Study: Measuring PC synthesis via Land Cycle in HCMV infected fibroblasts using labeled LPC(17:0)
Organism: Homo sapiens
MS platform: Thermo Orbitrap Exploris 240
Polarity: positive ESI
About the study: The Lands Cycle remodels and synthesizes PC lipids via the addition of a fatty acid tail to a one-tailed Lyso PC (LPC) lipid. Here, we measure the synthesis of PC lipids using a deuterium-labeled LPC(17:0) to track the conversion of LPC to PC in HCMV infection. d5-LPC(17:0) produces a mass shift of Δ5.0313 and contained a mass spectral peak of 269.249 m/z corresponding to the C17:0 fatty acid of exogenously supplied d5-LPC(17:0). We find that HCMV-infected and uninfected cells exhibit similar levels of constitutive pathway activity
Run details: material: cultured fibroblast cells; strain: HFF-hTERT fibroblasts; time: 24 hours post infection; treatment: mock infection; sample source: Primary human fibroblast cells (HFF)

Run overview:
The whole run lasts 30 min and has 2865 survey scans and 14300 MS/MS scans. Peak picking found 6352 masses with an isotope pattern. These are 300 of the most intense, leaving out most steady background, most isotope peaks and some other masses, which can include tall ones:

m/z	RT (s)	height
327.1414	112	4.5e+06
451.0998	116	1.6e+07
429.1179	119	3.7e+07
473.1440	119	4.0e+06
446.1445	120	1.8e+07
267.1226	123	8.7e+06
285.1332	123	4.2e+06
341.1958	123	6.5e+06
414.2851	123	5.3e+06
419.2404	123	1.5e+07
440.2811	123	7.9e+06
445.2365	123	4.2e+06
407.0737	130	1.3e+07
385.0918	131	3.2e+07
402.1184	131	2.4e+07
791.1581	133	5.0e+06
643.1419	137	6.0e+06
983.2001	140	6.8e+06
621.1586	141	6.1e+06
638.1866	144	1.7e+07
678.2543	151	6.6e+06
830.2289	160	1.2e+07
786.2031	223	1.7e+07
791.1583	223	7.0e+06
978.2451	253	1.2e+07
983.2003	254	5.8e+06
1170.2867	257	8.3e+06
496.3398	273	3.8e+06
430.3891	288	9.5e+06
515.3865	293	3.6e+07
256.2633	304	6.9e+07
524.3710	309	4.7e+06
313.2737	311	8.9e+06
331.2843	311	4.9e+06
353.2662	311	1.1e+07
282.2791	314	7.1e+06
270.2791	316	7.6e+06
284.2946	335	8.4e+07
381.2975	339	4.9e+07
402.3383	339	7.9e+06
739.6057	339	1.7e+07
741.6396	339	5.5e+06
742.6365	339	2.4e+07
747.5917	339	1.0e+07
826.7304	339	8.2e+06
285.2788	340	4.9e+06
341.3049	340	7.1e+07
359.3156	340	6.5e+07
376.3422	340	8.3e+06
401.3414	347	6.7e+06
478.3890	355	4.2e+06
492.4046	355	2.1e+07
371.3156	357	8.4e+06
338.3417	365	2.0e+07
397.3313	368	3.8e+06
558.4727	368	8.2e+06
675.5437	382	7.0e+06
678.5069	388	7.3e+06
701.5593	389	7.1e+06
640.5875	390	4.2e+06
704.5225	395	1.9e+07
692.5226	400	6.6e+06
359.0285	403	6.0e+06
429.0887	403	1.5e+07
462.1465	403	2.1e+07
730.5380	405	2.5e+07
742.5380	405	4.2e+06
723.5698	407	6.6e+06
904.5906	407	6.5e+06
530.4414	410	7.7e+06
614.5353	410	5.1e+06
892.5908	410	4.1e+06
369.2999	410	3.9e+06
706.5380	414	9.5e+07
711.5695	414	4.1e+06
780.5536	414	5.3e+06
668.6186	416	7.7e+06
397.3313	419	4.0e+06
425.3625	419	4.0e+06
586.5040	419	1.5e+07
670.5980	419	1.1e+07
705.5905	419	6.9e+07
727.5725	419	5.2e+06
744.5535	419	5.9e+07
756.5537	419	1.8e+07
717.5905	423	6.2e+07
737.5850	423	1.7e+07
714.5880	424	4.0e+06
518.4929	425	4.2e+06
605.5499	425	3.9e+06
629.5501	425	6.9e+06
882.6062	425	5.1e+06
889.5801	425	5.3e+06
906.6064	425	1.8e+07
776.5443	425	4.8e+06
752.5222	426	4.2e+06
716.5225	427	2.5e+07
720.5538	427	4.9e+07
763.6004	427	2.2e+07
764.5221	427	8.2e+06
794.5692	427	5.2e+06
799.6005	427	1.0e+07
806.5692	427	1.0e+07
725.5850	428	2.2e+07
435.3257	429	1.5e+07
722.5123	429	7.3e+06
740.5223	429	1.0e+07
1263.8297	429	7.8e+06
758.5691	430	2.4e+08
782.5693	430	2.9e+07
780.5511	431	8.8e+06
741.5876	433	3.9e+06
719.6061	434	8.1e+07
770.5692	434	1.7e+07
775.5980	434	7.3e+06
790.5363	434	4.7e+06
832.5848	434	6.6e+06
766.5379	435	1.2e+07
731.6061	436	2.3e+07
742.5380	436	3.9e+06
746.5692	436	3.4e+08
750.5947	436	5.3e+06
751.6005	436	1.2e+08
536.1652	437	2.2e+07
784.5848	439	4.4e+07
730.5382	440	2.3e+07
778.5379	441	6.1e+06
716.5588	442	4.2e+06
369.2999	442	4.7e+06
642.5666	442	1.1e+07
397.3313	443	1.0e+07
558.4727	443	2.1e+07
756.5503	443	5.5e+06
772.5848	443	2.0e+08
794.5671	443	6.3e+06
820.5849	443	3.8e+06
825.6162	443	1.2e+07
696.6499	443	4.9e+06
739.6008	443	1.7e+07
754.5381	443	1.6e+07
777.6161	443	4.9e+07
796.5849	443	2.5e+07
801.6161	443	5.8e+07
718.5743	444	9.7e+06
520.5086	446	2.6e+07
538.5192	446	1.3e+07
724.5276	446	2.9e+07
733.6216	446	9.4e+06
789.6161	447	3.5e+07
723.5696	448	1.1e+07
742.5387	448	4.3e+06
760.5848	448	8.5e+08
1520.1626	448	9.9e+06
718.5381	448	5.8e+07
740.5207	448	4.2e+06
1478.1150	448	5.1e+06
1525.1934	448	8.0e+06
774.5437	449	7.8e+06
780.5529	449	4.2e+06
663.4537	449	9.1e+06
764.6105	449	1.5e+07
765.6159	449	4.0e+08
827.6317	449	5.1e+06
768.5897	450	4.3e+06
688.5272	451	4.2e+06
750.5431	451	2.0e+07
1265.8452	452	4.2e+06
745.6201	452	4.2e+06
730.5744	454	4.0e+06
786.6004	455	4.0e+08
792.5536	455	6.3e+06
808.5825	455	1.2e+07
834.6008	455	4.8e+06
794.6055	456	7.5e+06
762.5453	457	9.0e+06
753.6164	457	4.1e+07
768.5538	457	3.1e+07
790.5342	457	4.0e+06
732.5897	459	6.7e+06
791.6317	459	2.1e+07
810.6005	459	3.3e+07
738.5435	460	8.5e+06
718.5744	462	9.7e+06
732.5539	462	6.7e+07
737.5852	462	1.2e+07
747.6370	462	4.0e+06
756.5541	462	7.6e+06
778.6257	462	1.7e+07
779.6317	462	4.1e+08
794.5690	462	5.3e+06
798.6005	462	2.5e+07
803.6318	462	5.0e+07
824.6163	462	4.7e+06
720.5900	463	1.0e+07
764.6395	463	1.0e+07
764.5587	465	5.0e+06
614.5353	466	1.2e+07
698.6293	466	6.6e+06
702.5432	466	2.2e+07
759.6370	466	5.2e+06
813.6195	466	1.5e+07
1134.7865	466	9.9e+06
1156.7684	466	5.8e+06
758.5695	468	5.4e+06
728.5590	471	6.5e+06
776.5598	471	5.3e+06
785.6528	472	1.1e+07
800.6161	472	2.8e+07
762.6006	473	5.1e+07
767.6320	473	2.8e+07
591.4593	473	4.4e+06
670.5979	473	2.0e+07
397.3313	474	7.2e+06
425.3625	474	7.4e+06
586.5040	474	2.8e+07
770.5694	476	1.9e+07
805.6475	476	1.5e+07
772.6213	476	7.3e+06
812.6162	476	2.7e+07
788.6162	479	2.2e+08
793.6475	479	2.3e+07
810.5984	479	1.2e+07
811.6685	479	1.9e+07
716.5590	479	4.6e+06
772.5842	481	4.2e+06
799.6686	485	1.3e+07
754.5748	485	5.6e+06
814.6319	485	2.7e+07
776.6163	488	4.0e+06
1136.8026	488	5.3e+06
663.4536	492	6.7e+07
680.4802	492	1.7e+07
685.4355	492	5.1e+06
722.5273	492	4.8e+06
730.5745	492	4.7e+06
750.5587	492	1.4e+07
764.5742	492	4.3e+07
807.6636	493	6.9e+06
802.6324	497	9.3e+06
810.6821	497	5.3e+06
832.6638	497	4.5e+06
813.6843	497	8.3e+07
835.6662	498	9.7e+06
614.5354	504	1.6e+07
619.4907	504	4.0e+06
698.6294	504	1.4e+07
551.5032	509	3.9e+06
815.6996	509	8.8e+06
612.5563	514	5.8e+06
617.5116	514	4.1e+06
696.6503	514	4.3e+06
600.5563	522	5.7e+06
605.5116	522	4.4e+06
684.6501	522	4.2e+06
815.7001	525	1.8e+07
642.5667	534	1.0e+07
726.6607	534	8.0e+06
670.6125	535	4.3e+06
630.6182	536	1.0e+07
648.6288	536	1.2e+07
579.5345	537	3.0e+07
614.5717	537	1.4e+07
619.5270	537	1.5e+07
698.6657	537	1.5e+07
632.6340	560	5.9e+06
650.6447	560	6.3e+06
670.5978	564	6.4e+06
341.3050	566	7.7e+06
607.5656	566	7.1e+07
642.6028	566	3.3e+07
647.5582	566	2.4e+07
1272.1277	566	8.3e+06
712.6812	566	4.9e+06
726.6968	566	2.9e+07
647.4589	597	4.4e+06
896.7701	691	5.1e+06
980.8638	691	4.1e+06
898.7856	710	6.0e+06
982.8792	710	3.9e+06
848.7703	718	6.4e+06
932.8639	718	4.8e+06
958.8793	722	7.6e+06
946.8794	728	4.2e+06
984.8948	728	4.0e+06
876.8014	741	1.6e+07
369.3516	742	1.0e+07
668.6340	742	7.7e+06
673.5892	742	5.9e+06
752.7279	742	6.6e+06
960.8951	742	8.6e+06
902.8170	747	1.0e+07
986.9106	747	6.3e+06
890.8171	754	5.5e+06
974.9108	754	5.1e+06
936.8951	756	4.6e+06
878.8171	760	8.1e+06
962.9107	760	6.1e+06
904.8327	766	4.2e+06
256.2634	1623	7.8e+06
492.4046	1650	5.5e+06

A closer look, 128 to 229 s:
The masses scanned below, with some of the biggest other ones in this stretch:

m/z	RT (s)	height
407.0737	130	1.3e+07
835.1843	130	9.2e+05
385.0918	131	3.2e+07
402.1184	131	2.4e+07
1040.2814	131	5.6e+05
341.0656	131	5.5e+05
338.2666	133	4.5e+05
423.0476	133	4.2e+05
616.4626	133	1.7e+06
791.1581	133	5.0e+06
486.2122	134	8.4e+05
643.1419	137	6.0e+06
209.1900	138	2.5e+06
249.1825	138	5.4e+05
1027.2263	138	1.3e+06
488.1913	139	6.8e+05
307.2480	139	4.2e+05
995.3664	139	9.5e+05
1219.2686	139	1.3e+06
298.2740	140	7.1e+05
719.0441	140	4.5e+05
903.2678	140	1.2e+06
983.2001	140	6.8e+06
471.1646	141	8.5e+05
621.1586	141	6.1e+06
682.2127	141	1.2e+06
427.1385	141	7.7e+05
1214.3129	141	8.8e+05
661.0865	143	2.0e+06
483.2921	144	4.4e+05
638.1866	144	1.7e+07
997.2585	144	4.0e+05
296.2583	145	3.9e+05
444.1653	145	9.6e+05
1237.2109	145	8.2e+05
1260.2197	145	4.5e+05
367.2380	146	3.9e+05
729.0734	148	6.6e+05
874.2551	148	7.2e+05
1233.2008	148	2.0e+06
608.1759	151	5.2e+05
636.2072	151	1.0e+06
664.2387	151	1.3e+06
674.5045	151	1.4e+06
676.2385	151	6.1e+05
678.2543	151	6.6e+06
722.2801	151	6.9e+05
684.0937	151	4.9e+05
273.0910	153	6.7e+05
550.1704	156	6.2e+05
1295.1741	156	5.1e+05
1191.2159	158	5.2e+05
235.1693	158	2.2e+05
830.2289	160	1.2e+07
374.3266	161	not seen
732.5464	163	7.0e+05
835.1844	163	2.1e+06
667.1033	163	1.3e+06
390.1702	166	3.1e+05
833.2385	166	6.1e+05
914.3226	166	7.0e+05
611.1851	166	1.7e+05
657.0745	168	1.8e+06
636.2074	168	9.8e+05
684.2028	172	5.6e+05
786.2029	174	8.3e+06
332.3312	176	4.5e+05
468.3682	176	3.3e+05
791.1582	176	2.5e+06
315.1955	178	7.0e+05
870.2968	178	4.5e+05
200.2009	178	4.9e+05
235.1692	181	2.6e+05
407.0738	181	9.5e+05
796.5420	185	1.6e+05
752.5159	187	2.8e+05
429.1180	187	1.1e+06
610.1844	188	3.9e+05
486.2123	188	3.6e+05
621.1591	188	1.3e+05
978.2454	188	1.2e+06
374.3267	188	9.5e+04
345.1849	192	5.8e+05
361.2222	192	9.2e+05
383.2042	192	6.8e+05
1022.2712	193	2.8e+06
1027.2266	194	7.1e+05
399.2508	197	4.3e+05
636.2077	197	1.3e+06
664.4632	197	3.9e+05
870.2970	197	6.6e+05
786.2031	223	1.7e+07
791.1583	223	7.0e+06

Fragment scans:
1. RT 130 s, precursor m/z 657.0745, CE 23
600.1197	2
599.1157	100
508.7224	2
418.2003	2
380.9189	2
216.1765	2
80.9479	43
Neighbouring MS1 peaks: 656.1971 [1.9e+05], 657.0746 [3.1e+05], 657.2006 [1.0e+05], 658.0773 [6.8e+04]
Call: Likely inorganic or metal-containing ion. A better scan would help confirm this.

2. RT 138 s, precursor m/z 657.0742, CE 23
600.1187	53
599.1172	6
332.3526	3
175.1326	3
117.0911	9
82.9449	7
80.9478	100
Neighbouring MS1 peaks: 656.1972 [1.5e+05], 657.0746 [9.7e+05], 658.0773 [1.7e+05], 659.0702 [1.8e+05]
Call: Likely inorganic or metal-containing ion. A better scan would help confirm this.

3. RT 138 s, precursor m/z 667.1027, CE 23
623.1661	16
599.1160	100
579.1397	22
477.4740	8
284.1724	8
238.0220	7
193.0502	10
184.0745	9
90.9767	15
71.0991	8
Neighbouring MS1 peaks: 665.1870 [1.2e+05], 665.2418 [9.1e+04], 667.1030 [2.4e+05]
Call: Candidate ion formulas, none certain: C20H30N4NaO16P2+ 0.83. The first would be C20H30N4O16P2 as [M+Na]+.

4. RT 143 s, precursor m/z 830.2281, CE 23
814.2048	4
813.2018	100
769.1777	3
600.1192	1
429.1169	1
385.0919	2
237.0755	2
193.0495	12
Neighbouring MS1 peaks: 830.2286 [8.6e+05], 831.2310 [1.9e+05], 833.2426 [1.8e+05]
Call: [M+NH4]+ of C42H36O17; best candidate, uncertain: O=C1OCCOCCOC(=O)c2ccc(cc2)C(=O)OCCOC(=O)c2ccc(cc2)C(=O)OCCOC(=O)c2ccc(cc2)C(=O)OCCOC(=O)c2ccc1cc2.
Chance of each structure for C42H36O17 [M+NH4]+:
- 0.54 O=C1OCCOCCOC(=O)c2ccc(cc2)C(=O)OCCOC(=O)c2ccc(cc2)C(=O)OCCOC(=O)c2ccc(cc2)C(=O)OCCOC(=O)c2ccc1cc2
- 0.46 other

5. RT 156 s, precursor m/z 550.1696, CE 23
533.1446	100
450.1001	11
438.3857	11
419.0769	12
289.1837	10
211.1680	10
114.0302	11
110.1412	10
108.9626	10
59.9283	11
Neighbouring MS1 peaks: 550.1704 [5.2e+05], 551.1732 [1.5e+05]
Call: Not annotated.

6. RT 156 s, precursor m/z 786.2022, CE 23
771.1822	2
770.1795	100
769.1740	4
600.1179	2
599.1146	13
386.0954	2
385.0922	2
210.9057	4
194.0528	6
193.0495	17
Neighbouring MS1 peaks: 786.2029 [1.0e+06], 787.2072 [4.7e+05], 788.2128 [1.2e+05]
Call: Best ion formula, uncertain: C40H36NO16+. A better scan would help confirm this.

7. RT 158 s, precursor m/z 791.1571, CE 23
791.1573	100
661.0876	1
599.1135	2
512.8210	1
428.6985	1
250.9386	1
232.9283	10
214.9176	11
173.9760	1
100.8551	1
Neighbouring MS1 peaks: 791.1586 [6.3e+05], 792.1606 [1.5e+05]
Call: Best ion formula, uncertain: C40H32NaO16+. This ion alone may not settle the call.

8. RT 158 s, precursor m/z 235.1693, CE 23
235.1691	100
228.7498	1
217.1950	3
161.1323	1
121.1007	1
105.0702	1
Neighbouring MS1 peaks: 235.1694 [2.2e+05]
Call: Best ion formula, uncertain: C15H23O2+.

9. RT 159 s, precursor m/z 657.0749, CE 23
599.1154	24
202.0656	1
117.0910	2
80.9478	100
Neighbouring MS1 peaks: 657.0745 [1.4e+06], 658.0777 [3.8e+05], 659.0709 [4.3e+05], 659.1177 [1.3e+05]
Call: Likely inorganic or metal-containing ion. A better scan would help confirm this.

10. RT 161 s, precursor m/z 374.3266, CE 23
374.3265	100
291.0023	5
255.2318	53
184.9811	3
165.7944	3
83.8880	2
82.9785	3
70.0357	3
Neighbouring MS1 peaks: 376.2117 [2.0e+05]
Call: Best ion formula, uncertain: C21H44NO4+.

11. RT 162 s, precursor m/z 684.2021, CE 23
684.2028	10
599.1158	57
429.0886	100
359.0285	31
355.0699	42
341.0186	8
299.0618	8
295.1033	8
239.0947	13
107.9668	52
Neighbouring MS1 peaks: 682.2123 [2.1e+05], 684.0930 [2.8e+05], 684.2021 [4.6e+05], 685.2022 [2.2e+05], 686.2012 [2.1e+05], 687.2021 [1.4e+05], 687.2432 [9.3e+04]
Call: Likely siloxane background ion.

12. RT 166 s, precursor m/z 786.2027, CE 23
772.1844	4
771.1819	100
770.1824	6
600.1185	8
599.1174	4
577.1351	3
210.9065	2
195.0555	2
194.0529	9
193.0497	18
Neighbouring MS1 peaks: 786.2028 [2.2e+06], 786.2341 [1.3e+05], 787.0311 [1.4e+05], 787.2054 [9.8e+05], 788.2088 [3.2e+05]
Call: Best ion formula, uncertain: C40H36NO16+. A better scan would help confirm this.

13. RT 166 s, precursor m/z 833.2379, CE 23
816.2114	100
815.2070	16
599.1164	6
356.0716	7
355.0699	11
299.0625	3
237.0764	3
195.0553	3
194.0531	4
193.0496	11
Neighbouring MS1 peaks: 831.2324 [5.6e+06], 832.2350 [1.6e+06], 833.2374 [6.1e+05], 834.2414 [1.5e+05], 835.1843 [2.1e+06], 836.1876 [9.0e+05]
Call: Likely siloxane background ion. A better scan would help confirm this.

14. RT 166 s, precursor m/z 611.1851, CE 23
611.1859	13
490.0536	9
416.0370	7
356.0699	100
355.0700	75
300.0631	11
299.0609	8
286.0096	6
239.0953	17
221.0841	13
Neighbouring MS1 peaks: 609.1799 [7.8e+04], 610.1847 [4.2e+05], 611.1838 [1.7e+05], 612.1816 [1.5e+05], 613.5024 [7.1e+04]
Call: Best ion formula, uncertain: C30H31N2O12+. This ion alone may not settle the call.

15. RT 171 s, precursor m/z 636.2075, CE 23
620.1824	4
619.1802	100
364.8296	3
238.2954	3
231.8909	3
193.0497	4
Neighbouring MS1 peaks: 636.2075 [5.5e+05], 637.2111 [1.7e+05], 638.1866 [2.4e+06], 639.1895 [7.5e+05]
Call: Candidate ion formulas, none certain: C33H34NO12+ 0.71. The first would be C33H30O12 as [M+NH4]+. Losses from the precursor: NH3 to 619.1802.

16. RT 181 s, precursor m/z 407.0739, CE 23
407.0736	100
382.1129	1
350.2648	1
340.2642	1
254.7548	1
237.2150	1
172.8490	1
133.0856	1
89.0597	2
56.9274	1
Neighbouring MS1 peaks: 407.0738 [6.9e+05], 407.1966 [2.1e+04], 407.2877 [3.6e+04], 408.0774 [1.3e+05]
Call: Best ion formula, uncertain: C20H16NaO8+. A better scan would help confirm this.

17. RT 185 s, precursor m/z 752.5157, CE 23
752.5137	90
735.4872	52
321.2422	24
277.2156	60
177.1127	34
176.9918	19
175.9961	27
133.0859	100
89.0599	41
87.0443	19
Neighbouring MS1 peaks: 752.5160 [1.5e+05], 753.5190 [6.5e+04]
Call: Likely formula C38H70O13 ([M+NH4]+, ion C38H74NO13+).
Chance of each structure for C38H70O13 [M+NH4]+:
- 0.43 CC(C)(C)CC(C)(C)c1ccc(OCCOCCOCCOCCOCCOCCOCCOCCOCCOCCOCCOCCO)cc1
- 0.32 CCCCCCCCc1ccc(OCCOCCOCCOCCOCCOCCOCCOCCOCCOCCOCCOCCO)cc1
- 0.25 other

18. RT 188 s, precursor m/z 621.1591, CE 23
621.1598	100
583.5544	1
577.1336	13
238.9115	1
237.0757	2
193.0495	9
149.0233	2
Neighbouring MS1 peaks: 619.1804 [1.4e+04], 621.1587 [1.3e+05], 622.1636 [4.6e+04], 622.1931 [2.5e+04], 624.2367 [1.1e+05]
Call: Candidate ion formulas, none certain: C32H29O13+ 0.14.

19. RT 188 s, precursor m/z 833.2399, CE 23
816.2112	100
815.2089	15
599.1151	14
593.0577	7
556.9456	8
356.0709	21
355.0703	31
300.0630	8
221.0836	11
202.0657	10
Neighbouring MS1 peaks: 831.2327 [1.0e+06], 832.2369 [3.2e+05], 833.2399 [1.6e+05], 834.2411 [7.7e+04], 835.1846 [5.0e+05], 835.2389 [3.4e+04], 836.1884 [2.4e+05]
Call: Likely siloxane background ion. A better scan would help confirm this.

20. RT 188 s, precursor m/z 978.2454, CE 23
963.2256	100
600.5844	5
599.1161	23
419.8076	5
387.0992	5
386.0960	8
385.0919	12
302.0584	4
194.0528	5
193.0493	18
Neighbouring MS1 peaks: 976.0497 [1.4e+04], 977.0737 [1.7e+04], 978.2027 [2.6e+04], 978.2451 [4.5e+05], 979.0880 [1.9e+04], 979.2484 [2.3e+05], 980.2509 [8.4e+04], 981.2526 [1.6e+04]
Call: Ion formula C50H44NO20+; adduct and structure open. A better scan would help confirm this.

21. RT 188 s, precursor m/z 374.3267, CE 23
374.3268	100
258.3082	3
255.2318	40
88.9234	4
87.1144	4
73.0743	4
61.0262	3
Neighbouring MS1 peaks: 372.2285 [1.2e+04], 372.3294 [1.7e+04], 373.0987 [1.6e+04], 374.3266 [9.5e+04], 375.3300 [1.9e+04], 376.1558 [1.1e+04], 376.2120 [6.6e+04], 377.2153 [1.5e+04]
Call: Best ion formula, uncertain: C21H44NO4+.

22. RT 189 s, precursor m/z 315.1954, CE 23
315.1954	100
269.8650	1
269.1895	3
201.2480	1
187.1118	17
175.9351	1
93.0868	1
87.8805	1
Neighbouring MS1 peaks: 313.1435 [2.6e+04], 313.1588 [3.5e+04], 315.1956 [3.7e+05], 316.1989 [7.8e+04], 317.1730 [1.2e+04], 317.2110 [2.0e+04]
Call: Ion formula C20H27O3+; adduct and structure open.

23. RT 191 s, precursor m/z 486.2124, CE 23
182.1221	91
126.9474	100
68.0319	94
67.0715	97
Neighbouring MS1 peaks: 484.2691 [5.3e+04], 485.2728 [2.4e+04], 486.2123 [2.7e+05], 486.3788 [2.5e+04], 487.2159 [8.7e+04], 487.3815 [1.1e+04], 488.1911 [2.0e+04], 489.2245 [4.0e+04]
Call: Best ion formula, uncertain: C26H32NO8+. This ion alone may not settle the call. Some main peaks are unassigned, so the spectrum may be mixed.

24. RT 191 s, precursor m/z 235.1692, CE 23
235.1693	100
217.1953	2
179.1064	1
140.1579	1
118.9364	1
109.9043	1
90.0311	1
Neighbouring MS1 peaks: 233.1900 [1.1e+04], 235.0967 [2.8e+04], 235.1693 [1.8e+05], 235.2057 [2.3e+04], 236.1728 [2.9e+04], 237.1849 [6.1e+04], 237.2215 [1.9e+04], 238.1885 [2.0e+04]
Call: Best ion formula, uncertain: C15H23O2+.

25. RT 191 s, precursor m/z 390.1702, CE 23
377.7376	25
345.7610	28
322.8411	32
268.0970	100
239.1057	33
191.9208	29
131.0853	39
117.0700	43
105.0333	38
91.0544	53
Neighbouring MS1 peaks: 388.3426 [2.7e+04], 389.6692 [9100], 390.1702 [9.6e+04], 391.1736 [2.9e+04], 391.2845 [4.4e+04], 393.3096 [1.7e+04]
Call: Candidate ion formulas, none certain: C24H24NO4+ 0.71.

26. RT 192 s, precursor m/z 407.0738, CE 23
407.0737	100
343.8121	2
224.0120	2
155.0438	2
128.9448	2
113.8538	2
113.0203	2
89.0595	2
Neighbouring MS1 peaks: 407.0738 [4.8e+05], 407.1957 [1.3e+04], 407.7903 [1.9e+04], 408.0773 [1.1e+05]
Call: Best ion formula, uncertain: C20H16NaO8+.

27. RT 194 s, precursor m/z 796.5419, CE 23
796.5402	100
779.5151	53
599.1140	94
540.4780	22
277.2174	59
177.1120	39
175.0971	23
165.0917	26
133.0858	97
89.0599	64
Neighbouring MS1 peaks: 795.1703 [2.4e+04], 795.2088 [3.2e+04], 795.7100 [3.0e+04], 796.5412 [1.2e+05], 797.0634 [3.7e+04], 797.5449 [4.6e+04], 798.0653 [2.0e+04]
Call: [M+NH4]+ of C40H74O14; best candidate, uncertain: Triton X-100.13, CC(C)(C)CC(C)(C)c1ccc(OCCOCCOCCOCCOCCOCCOCCOCCOCCOCCOCCOCCOCCO)cc1.
Chance of each structure for C40H74O14 [M+NH4]+:
- 0.53 Triton X-100.13, CC(C)(C)CC(C)(C)c1ccc(OCCOCCOCCOCCOCCOCCOCCOCCOCCOCCOCCOCCOCCO)cc1
- 0.17 CCCCCCCCc1ccc(OCCOCCOCCOCCOCCOCCOCCOCCOCCOCCOCCOCCOCCO)cc1
- 0.30 other

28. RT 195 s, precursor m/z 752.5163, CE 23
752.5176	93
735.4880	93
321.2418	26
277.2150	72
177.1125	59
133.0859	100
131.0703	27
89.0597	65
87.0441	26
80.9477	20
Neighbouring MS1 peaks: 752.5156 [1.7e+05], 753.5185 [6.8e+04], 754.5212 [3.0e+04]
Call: Tentatively CC(C)(C)CC(C)(C)c1ccc(OCCOCCOCCOCCOCCOCCOCCOCCOCCOCCOCCOCCO)cc1 or a related isomer (C38H70O13, [M+NH4]+).
Chance of each structure for C38H70O13 [M+NH4]+:
- 0.43 CC(C)(C)CC(C)(C)c1ccc(OCCOCCOCCOCCOCCOCCOCCOCCOCCOCCOCCOCCO)cc1
- 0.32 CCCCCCCCc1ccc(OCCOCCOCCOCCOCCOCCOCCOCCOCCOCCOCCOCCO)cc1
- 0.25 other

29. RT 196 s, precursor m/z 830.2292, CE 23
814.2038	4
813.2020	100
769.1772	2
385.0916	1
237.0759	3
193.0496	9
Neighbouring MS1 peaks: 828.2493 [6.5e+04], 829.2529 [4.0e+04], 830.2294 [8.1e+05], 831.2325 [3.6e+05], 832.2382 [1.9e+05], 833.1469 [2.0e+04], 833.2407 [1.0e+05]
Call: [M+NH4]+ of C42H36O17; best candidate, uncertain: O=C1OCCOCCOC(=O)c2ccc(cc2)C(=O)OCCOC(=O)c2ccc(cc2)C(=O)OCCOC(=O)c2ccc(cc2)C(=O)OCCOC(=O)c2ccc1cc2.
Chance of each structure for C42H36O17 [M+NH4]+:
- 0.54 O=C1OCCOCCOC(=O)c2ccc(cc2)C(=O)OCCOC(=O)c2ccc(cc2)C(=O)OCCOC(=O)c2ccc(cc2)C(=O)OCCOC(=O)c2ccc1cc2
- 0.46 other

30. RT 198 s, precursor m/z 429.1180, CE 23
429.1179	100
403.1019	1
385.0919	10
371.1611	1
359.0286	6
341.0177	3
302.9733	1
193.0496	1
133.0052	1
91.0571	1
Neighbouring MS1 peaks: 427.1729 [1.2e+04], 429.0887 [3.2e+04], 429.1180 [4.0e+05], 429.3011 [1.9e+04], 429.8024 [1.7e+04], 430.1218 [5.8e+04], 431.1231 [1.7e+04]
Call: Likely siloxane background ion.

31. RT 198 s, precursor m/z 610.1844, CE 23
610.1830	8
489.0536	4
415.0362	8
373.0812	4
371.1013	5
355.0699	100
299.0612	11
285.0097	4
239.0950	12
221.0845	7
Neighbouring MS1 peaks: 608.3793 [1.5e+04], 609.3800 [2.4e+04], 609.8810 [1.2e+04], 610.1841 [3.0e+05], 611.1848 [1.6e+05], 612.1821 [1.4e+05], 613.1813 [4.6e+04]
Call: Likely siloxane background ion.

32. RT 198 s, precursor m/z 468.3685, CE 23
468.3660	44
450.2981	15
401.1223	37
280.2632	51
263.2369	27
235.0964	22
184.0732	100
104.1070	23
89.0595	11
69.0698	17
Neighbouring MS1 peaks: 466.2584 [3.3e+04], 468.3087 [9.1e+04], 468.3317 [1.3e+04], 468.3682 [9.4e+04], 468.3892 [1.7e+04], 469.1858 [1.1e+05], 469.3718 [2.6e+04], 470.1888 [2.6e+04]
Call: Unknown. The spectrum may be mixed.

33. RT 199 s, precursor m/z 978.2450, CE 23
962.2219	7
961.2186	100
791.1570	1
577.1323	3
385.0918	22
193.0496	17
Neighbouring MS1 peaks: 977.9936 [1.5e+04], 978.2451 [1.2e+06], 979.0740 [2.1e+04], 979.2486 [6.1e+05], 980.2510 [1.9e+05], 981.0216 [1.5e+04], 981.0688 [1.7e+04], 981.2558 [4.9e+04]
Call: Likely O=C1OCCOC(=O)c2ccc(cc2)C(=O)OCCOC(=O)c2ccc(cc2)C(=O)OCCOC(=O)c2ccc(cc2)C(=O)OCCOC(=O)c2ccc(cc2)C(=O)OCCOC(=O)c2ccc1cc2 (C50H40O20, [M+NH4]+).
Chance of each structure for C50H40O20 [M+NH4]+:
- 0.80 O=C1OCCOC(=O)c2ccc(cc2)C(=O)OCCOC(=O)c2ccc(cc2)C(=O)OCCOC(=O)c2ccc(cc2)C(=O)OCCOC(=O)c2ccc(cc2)C(=O)OCCOC(=O)c2ccc1cc2
- 0.20 other

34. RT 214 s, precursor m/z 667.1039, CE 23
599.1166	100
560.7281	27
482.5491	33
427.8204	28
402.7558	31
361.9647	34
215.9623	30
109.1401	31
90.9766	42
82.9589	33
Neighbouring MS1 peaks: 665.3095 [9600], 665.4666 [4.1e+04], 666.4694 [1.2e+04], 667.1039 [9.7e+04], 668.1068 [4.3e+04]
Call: Likely inorganic or metal-containing ion.

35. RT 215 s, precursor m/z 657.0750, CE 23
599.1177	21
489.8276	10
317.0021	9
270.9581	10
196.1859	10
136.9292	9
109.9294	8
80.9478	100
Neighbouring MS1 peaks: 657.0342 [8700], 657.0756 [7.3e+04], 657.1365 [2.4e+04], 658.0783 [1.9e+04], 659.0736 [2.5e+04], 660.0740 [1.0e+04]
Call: Likely inorganic or metal-containing ion.

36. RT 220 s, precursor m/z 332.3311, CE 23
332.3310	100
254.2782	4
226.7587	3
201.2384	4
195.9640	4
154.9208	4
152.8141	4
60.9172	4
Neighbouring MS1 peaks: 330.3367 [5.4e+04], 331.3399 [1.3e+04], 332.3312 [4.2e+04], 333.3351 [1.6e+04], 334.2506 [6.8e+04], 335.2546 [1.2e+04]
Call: Ion formula C23H42N+; adduct and structure open. A better scan would help confirm this.

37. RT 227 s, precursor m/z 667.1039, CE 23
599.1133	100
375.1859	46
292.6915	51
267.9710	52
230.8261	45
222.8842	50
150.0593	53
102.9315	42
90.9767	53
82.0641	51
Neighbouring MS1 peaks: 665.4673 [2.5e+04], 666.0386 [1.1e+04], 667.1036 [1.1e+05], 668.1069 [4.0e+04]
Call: Likely inorganic or metal-containing ion.

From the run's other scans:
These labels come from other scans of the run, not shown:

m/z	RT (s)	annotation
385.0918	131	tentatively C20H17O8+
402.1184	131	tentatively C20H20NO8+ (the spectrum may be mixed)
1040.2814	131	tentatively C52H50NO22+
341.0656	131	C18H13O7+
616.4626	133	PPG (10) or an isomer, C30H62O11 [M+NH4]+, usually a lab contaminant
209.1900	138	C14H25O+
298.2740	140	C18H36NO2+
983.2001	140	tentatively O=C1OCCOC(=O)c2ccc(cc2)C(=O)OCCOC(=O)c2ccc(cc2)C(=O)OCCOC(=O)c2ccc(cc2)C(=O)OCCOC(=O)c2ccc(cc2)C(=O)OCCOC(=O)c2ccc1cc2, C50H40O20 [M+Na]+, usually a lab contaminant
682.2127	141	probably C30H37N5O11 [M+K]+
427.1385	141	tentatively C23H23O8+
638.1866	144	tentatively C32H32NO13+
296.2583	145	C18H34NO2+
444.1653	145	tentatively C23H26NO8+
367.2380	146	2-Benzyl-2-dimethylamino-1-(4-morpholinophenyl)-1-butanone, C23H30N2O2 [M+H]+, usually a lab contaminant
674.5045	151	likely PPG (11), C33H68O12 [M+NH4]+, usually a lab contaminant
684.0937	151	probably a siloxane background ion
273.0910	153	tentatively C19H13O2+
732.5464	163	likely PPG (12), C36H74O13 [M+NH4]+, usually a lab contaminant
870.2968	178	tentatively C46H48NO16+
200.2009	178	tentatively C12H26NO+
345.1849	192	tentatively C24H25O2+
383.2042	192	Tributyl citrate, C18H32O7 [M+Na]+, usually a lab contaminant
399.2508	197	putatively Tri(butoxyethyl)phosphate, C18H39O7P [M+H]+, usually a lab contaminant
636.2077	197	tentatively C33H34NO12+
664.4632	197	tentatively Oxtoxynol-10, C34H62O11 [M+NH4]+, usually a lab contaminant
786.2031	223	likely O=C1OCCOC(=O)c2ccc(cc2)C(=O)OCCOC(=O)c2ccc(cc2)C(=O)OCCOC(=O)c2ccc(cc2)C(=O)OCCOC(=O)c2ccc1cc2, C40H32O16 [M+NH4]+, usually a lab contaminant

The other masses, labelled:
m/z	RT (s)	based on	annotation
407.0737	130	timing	probably [M+Na]+ of the molecule that gives 385.0918 (tentatively C20H16O8)
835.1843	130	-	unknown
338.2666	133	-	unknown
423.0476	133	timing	probably [M+K]+ of the molecule that gives 385.0918 (tentatively C20H16O8)
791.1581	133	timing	probably [2M+Na]+ of the molecule that gives 385.0918 (tentatively C20H16O8)
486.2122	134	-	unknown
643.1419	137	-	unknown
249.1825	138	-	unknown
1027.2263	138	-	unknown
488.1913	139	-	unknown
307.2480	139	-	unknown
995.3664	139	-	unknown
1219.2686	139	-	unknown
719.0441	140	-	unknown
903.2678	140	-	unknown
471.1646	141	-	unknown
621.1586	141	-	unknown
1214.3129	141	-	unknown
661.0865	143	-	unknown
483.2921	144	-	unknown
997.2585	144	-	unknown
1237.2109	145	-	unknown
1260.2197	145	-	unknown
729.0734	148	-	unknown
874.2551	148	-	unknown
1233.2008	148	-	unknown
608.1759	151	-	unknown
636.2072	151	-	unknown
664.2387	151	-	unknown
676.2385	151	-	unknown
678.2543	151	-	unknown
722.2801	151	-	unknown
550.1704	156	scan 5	unknown
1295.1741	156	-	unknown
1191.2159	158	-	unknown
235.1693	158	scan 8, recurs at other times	tentatively C15H23O2+ (perhaps background, or a peak's tail)
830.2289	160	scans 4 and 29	tentatively O=C1OCCOCCOC(=O)c2ccc(cc2)C(=O)OCCOC(=O)c2ccc(cc2)C(=O)OCCOC(=O)c2ccc(cc2)C(=O)OCCOC(=O)c2ccc1cc2, C42H36O17 [M+NH4]+, usually a lab contaminant
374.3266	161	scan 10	tentatively C21H44NO4+ (not in the survey scan, so doubtful)
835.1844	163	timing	probably [M+Na]+ of the molecule that gives 830.2289 (C42H36O17), usually a lab contaminant
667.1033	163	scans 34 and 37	probably an inorganic or metal-containing ion
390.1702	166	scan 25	unknown
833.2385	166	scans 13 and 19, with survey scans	probably an isotope peak of 830.2289
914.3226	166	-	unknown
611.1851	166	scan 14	tentatively C30H31N2O12+
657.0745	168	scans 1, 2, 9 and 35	probably an inorganic or metal-containing ion
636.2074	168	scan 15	unknown
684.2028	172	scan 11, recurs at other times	probably a siloxane background ion (perhaps background, or a peak's tail)
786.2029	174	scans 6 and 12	tentatively C40H36NO16+
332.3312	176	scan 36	probably C23H42N+
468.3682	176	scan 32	unknown
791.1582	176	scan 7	tentatively C40H32NaO16+
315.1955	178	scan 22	C20H27O3+
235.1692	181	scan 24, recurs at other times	tentatively C15H23O2+ (perhaps background, or a peak's tail)
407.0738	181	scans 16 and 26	tentatively C20H16NaO8+
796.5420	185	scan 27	tentatively Triton X-100.13, C40H74O14 [M+NH4]+, usually a lab contaminant
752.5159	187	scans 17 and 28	tentatively CC(C)(C)CC(C)(C)c1ccc(OCCOCCOCCOCCOCCOCCOCCOCCOCCOCCOCCOCCO)cc1 or an isomer, C38H70O13 [M+NH4]+, usually a lab contaminant
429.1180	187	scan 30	probably a siloxane background ion
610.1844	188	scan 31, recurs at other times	probably a siloxane background ion (perhaps background, or a peak's tail)
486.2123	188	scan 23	tentatively C26H32NO8+ (the spectrum may be mixed)
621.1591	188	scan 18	unknown
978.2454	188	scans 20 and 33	likely O=C1OCCOC(=O)c2ccc(cc2)C(=O)OCCOC(=O)c2ccc(cc2)C(=O)OCCOC(=O)c2ccc(cc2)C(=O)OCCOC(=O)c2ccc(cc2)C(=O)OCCOC(=O)c2ccc1cc2, C50H40O20 [M+NH4]+, usually a lab contaminant
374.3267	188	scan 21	tentatively C21H44NO4+
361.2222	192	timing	probably [M+H]+ of the molecule that gives 383.2042 (Tributyl citrate), usually a lab contaminant
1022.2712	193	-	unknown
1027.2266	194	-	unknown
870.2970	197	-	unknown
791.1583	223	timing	probably [M+Na]+ of the molecule that gives 786.2031 (C40H32O16), usually a lab contaminant

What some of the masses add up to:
- At 131 s, 4 masses probably come from one molecule, C20H16O8: 385.0918 [M+H]+, 407.0737 [M+Na]+, 423.0476 [M+K]+ and 791.1581 [2M+Na]+.
- At 160 s, 2 masses probably come from one molecule, tentatively O=C1OCCOCCOC(=O)c2ccc(cc2)C(=O)OCCOC(=O)c2ccc(cc2)C(=O)OCCOC(=O)c2ccc(cc2)C(=O)OCCOC(=O)c2ccc1cc2 (C42H36O17), usually a lab contaminant: 830.2289 [M+NH4]+ and 835.1844 [M+Na]+.
- At 192 s, 2 masses probably come from one molecule, Tributyl citrate (C18H32O7), usually a lab contaminant: 383.2042 [M+Na]+ and 361.2222 [M+H]+.
- At 223 s, 2 masses probably come from one molecule, likely O=C1OCCOC(=O)c2ccc(cc2)C(=O)OCCOC(=O)c2ccc(cc2)C(=O)OCCOC(=O)c2ccc(cc2)C(=O)OCCOC(=O)c2ccc1cc2 (C40H32O16), usually a lab contaminant: 786.2031 [M+NH4]+ and 791.1583 [M+Na]+.